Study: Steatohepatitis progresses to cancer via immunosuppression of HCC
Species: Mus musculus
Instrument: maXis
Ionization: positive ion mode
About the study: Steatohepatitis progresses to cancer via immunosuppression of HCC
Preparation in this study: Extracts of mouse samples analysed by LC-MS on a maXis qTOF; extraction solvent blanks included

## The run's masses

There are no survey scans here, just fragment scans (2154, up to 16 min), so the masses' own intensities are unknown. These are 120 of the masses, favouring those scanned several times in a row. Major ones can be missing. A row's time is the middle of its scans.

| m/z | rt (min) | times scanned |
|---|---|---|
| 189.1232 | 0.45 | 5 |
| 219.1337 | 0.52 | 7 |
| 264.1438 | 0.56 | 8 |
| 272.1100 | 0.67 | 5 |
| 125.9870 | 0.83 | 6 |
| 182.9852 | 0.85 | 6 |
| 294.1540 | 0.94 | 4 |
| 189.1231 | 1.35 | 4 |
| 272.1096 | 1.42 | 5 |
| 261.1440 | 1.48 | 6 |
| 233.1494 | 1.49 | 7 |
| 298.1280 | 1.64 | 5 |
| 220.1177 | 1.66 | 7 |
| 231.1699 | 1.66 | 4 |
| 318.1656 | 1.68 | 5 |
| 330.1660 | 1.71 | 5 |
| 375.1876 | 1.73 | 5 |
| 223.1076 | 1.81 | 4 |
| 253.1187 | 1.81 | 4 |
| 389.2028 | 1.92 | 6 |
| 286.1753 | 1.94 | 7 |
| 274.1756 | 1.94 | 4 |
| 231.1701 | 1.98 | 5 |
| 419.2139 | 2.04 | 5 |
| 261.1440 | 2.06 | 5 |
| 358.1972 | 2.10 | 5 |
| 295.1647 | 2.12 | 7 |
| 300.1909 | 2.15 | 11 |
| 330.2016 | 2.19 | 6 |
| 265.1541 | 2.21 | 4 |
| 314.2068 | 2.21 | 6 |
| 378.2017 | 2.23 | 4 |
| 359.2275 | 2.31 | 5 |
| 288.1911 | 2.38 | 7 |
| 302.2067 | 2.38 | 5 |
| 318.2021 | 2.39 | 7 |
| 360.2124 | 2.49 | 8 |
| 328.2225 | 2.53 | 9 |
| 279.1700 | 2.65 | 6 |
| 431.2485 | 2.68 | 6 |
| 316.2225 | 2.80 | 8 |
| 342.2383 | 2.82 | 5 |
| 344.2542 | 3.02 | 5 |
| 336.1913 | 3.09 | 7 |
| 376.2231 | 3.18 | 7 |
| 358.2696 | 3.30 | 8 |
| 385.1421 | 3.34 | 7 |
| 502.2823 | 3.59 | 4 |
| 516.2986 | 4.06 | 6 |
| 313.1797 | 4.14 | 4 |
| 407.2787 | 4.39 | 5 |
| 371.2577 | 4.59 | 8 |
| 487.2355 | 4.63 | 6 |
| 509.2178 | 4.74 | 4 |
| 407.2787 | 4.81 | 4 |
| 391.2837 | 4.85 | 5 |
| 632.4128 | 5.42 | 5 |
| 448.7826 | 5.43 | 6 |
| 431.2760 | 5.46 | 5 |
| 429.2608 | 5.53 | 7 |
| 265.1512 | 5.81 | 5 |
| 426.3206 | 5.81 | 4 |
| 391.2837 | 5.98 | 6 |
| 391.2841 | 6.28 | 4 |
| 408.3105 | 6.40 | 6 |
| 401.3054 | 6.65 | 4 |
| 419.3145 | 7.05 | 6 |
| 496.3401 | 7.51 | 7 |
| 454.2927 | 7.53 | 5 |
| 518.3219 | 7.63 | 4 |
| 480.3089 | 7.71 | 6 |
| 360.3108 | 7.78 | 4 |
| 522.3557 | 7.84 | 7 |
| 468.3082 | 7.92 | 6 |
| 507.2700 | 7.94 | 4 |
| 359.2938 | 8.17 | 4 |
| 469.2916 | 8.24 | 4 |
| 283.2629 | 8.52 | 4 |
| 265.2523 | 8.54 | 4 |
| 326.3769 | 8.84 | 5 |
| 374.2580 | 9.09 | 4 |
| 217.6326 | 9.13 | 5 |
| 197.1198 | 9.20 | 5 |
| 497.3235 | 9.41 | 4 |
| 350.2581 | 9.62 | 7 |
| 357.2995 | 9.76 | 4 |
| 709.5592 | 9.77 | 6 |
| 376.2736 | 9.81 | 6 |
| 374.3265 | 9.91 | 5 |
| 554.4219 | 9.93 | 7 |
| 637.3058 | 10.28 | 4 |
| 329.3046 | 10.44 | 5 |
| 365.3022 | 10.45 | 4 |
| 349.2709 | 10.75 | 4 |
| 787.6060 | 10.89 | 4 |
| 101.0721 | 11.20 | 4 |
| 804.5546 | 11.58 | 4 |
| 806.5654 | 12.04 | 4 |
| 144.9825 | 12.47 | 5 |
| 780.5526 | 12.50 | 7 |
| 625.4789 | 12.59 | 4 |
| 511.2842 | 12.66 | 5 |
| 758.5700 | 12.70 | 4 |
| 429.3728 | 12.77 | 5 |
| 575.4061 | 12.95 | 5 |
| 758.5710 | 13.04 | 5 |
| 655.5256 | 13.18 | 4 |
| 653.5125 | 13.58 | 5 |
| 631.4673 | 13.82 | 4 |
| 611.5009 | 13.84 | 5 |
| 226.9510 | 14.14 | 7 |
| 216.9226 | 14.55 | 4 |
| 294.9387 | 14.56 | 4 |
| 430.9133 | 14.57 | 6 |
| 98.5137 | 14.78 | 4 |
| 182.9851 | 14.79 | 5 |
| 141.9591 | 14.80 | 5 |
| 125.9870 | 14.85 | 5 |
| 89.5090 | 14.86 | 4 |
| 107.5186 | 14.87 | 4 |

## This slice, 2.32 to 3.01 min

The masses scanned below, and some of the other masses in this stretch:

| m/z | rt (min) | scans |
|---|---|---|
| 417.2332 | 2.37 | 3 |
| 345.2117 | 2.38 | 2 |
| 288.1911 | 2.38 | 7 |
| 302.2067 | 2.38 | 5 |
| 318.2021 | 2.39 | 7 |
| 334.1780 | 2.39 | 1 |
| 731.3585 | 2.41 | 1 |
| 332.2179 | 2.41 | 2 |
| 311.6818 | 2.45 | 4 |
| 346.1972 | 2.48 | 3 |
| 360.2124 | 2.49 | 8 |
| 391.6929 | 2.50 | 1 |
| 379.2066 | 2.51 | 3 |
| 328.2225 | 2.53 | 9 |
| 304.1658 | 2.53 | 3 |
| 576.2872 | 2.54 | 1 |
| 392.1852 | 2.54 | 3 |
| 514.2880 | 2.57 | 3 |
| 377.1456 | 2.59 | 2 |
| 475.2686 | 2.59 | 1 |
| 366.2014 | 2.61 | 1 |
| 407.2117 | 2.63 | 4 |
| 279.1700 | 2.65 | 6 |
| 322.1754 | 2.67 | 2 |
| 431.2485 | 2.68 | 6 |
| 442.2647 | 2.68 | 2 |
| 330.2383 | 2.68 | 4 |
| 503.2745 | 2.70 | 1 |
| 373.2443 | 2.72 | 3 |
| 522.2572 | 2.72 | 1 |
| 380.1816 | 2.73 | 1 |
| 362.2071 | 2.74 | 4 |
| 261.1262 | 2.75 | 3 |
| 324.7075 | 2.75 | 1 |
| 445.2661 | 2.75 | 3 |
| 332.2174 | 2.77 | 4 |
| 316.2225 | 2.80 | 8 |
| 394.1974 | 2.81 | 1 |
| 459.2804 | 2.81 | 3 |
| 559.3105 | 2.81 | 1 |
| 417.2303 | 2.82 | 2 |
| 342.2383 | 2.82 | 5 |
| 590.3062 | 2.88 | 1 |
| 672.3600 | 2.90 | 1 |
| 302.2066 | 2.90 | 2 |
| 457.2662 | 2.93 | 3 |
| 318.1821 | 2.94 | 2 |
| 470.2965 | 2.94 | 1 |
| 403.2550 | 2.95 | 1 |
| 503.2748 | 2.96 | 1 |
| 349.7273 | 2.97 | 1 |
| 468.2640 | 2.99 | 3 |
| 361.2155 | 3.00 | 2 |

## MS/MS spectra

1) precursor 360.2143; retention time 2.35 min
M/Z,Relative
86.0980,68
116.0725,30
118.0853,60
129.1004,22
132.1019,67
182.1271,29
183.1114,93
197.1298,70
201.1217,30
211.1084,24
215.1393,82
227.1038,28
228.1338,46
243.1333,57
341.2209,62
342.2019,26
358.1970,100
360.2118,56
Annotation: Not annotated.

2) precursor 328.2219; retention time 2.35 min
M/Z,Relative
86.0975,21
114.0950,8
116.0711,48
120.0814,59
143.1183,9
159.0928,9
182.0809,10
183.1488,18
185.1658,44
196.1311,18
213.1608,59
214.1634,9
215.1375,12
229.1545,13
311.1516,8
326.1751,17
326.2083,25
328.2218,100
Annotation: By mass alone: 143.1183 C7H15N2O+, 120.0814 C8H10N+, 116.0711 C5H10NO2+. Often a marker: 120.0814 (phenylalanine immonium); isomers are possible. Candidate ion formulas, none certain: C16H30N3O4+, score 0.13.

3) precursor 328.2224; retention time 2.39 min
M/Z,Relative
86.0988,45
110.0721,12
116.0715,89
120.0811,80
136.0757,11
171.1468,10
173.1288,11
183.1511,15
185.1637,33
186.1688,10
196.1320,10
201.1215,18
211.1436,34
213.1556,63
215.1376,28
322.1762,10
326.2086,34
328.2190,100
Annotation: By mass alone: 173.1288 C8H17N2O2+, 120.0811 C8H10N+, 116.0715 C5H10NO2+. Often a marker: 120.0811 (phenylalanine immonium); isomers are possible.

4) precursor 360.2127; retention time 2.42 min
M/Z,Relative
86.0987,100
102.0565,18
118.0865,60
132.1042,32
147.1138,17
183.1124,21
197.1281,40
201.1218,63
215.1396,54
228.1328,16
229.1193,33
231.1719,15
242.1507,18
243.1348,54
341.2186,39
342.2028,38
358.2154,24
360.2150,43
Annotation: Ion C16H30N3O6+, likely [M+H]+ of C16H29N3O6; structure open.

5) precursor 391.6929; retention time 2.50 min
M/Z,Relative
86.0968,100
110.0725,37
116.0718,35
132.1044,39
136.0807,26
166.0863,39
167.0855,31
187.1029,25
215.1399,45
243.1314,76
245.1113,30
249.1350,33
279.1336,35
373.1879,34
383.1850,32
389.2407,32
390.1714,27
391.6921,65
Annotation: By mass alone: 86.0968 C5H12N+. Often a marker: 86.0968 (leucine or isoleucine immonium); isomers are possible.

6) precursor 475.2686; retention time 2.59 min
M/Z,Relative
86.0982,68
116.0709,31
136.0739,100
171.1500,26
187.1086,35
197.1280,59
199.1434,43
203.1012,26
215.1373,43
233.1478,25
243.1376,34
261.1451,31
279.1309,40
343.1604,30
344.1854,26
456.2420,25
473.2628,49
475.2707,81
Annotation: By mass alone: 171.1500 C9H19N2O+, 116.0709 C5H10NO2+.

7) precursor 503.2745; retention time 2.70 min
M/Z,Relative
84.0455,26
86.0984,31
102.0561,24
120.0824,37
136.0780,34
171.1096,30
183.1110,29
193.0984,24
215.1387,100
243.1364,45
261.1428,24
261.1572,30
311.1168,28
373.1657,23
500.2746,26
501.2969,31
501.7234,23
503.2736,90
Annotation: Unassigned.

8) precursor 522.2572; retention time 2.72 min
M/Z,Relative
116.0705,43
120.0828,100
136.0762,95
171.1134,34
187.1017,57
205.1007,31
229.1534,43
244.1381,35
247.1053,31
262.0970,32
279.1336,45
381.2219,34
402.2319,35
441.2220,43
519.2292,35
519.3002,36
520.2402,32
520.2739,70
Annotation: By mass alone: 171.1134 C8H15N2O2+, 136.0762 C8H10NO+, 116.0705 C5H10NO2+. Often a marker: 136.0762 (tyrosine immonium); isomers are possible.

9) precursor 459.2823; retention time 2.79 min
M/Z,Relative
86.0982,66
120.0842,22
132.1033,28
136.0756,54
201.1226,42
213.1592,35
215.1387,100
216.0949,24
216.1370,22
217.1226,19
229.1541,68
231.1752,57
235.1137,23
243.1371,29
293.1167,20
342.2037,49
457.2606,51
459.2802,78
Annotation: Unknown.

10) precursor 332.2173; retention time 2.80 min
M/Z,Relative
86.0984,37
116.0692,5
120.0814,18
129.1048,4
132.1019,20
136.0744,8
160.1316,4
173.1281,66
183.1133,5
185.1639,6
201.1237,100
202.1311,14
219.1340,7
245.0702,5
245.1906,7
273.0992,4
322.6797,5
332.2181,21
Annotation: Best ion formula, uncertain: C15H30N3O5+. This scan alone may not settle the call. Confidence 0.82.
Chance of each structure for C15H29N3O5 [M+H]+:
- Ser-Leu-Leu, CC(C)CC(NC(=O)C(CC(C)C)NC(=O)C(N)CO)C(=O)O, p=0.13
- Ser-Ile-Ile, CCC(C)C(NC(=O)C(NC(=O)C(N)CO)C(C)CC)C(=O)O, p=0.08
- Ser-Ile-Leu, CCC(C)C(NC(=O)C(N)CO)C(=O)NC(CC(C)C)C(=O)O, p=0.07
- Thr-Val-Leu, CC(C)CC(NC(=O)C(NC(=O)C(N)C(C)O)C(C)C)C(=O)O, p=0.06
- Ser-Leu-Ile, CCC(C)C(NC(=O)C(CC(C)C)NC(=O)C(N)CO)C(=O)O, p=0.05
- not listed, p=0.61
Peaks:
- 332.2181 = precursor
- 219.1340 = C9H19N2O4+ loss of C6H11NO
- 201.1237 = C9H17N2O3+ loss of C6H13NO2
- 183.1133 = C9H15N2O2+ loss of C6H15NO3
- 173.1281 = C8H17N2O2+ loss of C7H13NO3
- 132.1019 = C6H14NO2+
- 120.0814 = C8H10N+

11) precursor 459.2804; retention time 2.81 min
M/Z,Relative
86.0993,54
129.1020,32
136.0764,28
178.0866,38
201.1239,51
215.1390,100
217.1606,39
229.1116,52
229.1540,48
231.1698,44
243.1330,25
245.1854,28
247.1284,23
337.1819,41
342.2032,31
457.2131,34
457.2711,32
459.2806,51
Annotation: Best ion formula, uncertain: C21H39N4O7+.

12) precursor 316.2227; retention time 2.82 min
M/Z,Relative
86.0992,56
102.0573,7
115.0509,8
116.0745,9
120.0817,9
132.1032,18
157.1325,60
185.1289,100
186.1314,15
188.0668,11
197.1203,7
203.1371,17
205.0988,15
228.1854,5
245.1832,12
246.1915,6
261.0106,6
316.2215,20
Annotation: Best ion formula, uncertain: C15H30N3O4+. This scan alone may not settle the call.

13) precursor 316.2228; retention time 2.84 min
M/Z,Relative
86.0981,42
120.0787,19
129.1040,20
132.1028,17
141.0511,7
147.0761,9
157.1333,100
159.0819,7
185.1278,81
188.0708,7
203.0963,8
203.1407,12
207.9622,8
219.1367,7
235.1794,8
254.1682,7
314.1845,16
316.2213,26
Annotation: Best ion formula, uncertain: C15H30N3O4+.

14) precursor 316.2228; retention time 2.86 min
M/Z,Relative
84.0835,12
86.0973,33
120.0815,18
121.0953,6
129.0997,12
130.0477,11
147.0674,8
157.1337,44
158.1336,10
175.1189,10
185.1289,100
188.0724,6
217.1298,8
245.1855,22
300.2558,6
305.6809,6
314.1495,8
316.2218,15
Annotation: Ion C15H30N3O4+, likely [M+H]+ of C15H29N3O4; structure open. Confidence 0.81.
Chance of each structure for C15H29N3O4 [M+H]+:
- Ala-Ile-Leu, CCC(C)C(NC(=O)C(C)N)C(=O)NC(CC(C)C)C(=O)O, p=0.13
- Leu-Ala-Leu, CC(C)CC(N)C(=O)NC(C)C(=O)NC(CC(C)C)C(=O)O, p=0.13
- Ala-Ile-Ile, CCC(C)C(NC(=O)C(NC(=O)C(C)N)C(C)CC)C(=O)O, p=0.10
- Ala-Leu-Leu, CC(C)CC(NC(=O)C(CC(C)C)NC(=O)C(C)N)C(=O)O, p=0.08
- Ala-Leu-Ile, CCC(C)C(NC(=O)C(CC(C)C)NC(=O)C(C)N)C(=O)O, p=0.08
- not listed, p=0.48
Peaks:
- 316.2218 = precursor
- 185.1289 = C9H17N2O2+ loss of C6H13NO2
- 157.1337 = C8H17N2O+ loss of C7H13NO3
- 120.0815 = C8H10N+
- 86.0973 = C5H12N+

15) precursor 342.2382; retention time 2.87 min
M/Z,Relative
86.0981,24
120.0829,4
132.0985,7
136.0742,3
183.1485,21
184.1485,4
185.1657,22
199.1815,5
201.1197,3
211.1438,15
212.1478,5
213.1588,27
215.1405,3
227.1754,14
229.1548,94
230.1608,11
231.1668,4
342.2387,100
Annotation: [M+H]+ of C17H31N3O4; a weak lead is diprotin A, CCC(C)C(N)C(=O)N1CCCC1C(=O)NC(C(=O)O)C(C)CC or something close to it. This scan alone may not settle the call. Confidence 0.54.
Chance of each structure for C17H31N3O4 [M+H]+:
- diprotin A, CCC(C)C(N)C(=O)N1CCCC1C(=O)NC(C(=O)O)C(C)CC, p=0.26
- Leu-Pro-Ile, CCC(C)C(NC(=O)C1CCCN1C(=O)C(N)CC(C)C)C(=O)O, p=0.08
- Ile-Pro-Leu, CCC(C)C(N)C(=O)N1CCCC1C(=O)NC(CC(C)C)C(=O)O, p=0.04
- CCC(C)C(N)C(=O)N1CCCC1C(=O)NC(C(=O)OC)C(C)C (in silico), p=0.03
- not listed, p=0.59
Peaks:
- 342.2387 = precursor
- 229.1548 = C11H21N2O3+ loss of C6H11NO
- 227.1754 = C12H23N2O2+ loss of C5H9NO2
- 211.1438 = C11H19N2O2+ loss of C6H13NO2
- 199.1815 = C11H23N2O+ loss of C6H9NO3
- 185.1657 = C10H21N2O+ loss of C7H11NO3

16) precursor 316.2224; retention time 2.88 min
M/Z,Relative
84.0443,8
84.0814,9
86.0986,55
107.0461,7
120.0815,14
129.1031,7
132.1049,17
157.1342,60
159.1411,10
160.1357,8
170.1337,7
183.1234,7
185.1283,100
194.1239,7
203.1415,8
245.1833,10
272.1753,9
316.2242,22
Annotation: Best ion formula, uncertain: C15H30N3O4+. Confidence 0.57.
Chance of each structure for C15H29N3O4 [M+H]+:
- Leu-Ala-Leu, CC(C)CC(N)C(=O)NC(C)C(=O)NC(CC(C)C)C(=O)O, p=0.15
- Ala-Ile-Ile, CCC(C)C(NC(=O)C(NC(=O)C(C)N)C(C)CC)C(=O)O, p=0.05
- Ala-Ile-Leu, CCC(C)C(NC(=O)C(C)N)C(=O)NC(CC(C)C)C(=O)O, p=0.05
- Ala-Leu-Leu, CC(C)CC(NC(=O)C(CC(C)C)NC(=O)C(C)N)C(=O)O, p=0.05
- Ile-Ala-Leu, CCC(C)C(N)C(=O)NC(C)C(=O)NC(CC(C)C)C(=O)O, p=0.05
- not listed, p=0.65
Peaks:
- 316.2242 = precursor
- 185.1283 = C9H17N2O2+ loss of C6H13NO2
- 157.1342 = C8H17N2O+ loss of C7H13NO3
- 129.1031 = C6H13N2O+ loss of C9H17NO3
- 120.0815 = C8H10N+
- 107.0461 = C2H7N2O3+
- 84.0814 = C5H10N+
- 84.0443 = C4H6NO+

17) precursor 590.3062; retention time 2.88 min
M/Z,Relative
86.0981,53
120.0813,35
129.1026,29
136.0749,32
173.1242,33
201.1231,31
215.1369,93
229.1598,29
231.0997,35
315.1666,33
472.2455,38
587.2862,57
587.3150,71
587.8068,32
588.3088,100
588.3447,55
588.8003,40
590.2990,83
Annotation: By mass alone: 129.1026 C6H13N2O+, 120.0813 C8H10N+. Often a marker: 120.0813 (phenylalanine immonium); isomers are possible.

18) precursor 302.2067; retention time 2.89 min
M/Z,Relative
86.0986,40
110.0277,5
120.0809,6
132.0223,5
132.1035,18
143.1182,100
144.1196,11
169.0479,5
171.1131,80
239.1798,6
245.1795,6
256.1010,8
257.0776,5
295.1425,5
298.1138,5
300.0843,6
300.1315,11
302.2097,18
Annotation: Best ion formula, uncertain: C14H28N3O4+. This scan alone may not settle the call. Confidence 0.78.
Chance of each structure for C14H27N3O4 [M+H]+:
- Gly-Leu-Leu, CC(C)CC(NC(=O)C(CC(C)C)NC(=O)CN)C(=O)O, p=0.15
- Gly-Ile-Leu, CCC(C)C(NC(=O)CN)C(=O)NC(CC(C)C)C(=O)O, p=0.08
- Gly-Leu-Ile, CCC(C)C(NC(=O)C(CC(C)C)NC(=O)CN)C(=O)O, p=0.06
- Gly-Ile-Ile, CCC(C)C(NC(=O)C(NC(=O)CN)C(C)CC)C(=O)O, p=0.04
- CC(C)CC(N)C(=O)NCC(=O)NC(CC(C)C)C(=O)O, p=0.04
- not listed, p=0.63
Peaks:
- 302.2097 = precursor
- 171.1131 = C8H15N2O2+ loss of C6H13NO2
- 143.1182 = C7H15N2O+ loss of C7H13NO3
- 120.0809 = C8H10N+

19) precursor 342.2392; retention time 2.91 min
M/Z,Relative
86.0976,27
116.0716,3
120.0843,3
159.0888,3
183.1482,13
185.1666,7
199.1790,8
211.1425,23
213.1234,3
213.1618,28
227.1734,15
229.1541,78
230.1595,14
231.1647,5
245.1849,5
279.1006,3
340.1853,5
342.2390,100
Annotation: Best ion formula, uncertain: C17H32N3O4+. This scan alone may not settle the call.

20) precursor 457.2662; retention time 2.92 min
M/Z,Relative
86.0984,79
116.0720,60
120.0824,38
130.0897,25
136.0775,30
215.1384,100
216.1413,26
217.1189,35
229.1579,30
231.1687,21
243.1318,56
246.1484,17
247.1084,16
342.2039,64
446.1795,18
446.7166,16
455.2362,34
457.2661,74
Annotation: Best ion formula, uncertain: C21H37N4O7+. This scan alone may not settle the call.

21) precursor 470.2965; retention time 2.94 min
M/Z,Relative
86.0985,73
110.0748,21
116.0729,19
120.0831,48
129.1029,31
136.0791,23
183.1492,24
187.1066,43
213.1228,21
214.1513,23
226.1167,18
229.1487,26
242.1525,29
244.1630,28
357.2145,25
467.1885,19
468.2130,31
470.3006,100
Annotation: By mass alone: 129.1029 C6H13N2O+.

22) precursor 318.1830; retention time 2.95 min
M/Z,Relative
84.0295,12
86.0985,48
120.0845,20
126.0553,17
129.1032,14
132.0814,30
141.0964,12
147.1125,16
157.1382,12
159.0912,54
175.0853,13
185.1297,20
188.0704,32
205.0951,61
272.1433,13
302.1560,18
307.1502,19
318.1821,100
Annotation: Precursor loses C2H6O to 272.1433. By mass alone: 132.0814 C9H10N+, 129.1032 C6H13N2O+, 126.0553 C6H8NO2+.

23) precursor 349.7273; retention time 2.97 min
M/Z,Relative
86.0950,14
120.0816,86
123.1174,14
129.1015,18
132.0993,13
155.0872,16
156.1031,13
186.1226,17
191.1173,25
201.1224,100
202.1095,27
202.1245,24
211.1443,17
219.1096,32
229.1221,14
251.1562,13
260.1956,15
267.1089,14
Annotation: By mass alone: 123.1174 C9H15+, 120.0816 C8H10N+. Often a marker: 120.0816 (phenylalanine immonium); isomers are possible.

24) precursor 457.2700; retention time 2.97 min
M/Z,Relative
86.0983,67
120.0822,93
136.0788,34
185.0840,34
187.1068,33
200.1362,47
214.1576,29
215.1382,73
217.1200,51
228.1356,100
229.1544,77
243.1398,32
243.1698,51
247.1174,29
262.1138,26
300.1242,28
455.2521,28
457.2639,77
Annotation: No annotation.

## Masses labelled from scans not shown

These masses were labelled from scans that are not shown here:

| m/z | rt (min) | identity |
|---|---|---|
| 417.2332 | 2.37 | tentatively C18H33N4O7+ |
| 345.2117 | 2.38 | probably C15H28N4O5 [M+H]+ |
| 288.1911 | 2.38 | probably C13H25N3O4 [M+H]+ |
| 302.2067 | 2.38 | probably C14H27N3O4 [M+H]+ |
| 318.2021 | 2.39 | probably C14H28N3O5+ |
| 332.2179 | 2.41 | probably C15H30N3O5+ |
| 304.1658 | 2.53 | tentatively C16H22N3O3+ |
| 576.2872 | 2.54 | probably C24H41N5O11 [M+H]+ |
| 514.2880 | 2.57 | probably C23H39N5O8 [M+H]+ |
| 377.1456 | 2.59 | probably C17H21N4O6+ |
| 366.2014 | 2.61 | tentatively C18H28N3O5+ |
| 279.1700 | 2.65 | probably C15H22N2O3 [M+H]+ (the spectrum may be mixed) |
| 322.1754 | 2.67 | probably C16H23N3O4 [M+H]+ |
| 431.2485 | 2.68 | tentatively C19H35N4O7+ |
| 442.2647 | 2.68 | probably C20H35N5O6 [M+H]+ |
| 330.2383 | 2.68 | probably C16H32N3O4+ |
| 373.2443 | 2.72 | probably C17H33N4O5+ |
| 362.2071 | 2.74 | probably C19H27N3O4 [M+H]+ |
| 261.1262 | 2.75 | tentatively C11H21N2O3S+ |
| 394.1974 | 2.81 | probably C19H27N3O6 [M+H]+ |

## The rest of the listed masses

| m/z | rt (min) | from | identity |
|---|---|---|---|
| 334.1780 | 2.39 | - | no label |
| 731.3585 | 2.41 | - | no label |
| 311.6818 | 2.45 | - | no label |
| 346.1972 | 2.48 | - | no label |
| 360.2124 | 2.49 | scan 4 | probably C16H29N3O6 [M+H]+ |
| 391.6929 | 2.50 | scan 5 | no label |
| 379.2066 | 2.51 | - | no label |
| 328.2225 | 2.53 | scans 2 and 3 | no label |
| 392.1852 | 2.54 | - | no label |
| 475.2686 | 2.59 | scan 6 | no label |
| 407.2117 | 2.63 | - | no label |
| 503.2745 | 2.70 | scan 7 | no label |
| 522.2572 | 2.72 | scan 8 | no label |
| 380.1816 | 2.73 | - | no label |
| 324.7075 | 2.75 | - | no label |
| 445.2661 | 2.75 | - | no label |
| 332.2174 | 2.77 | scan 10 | tentatively C15H30N3O5+ |
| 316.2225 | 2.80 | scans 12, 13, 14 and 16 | probably C15H29N3O4 [M+H]+ |
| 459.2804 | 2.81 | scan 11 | tentatively C21H39N4O7+ |
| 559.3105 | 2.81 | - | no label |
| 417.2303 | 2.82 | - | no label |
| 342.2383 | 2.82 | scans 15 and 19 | tentatively diprotin A or an isomer, C17H31N3O4 [M+H]+ |
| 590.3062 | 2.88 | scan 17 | no label |
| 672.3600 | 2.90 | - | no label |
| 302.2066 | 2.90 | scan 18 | tentatively C14H28N3O4+ |
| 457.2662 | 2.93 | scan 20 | tentatively C21H37N4O7+ |
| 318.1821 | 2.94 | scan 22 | no label |
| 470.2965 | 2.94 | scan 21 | no label |
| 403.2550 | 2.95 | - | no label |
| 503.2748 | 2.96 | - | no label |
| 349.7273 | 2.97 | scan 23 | no label |
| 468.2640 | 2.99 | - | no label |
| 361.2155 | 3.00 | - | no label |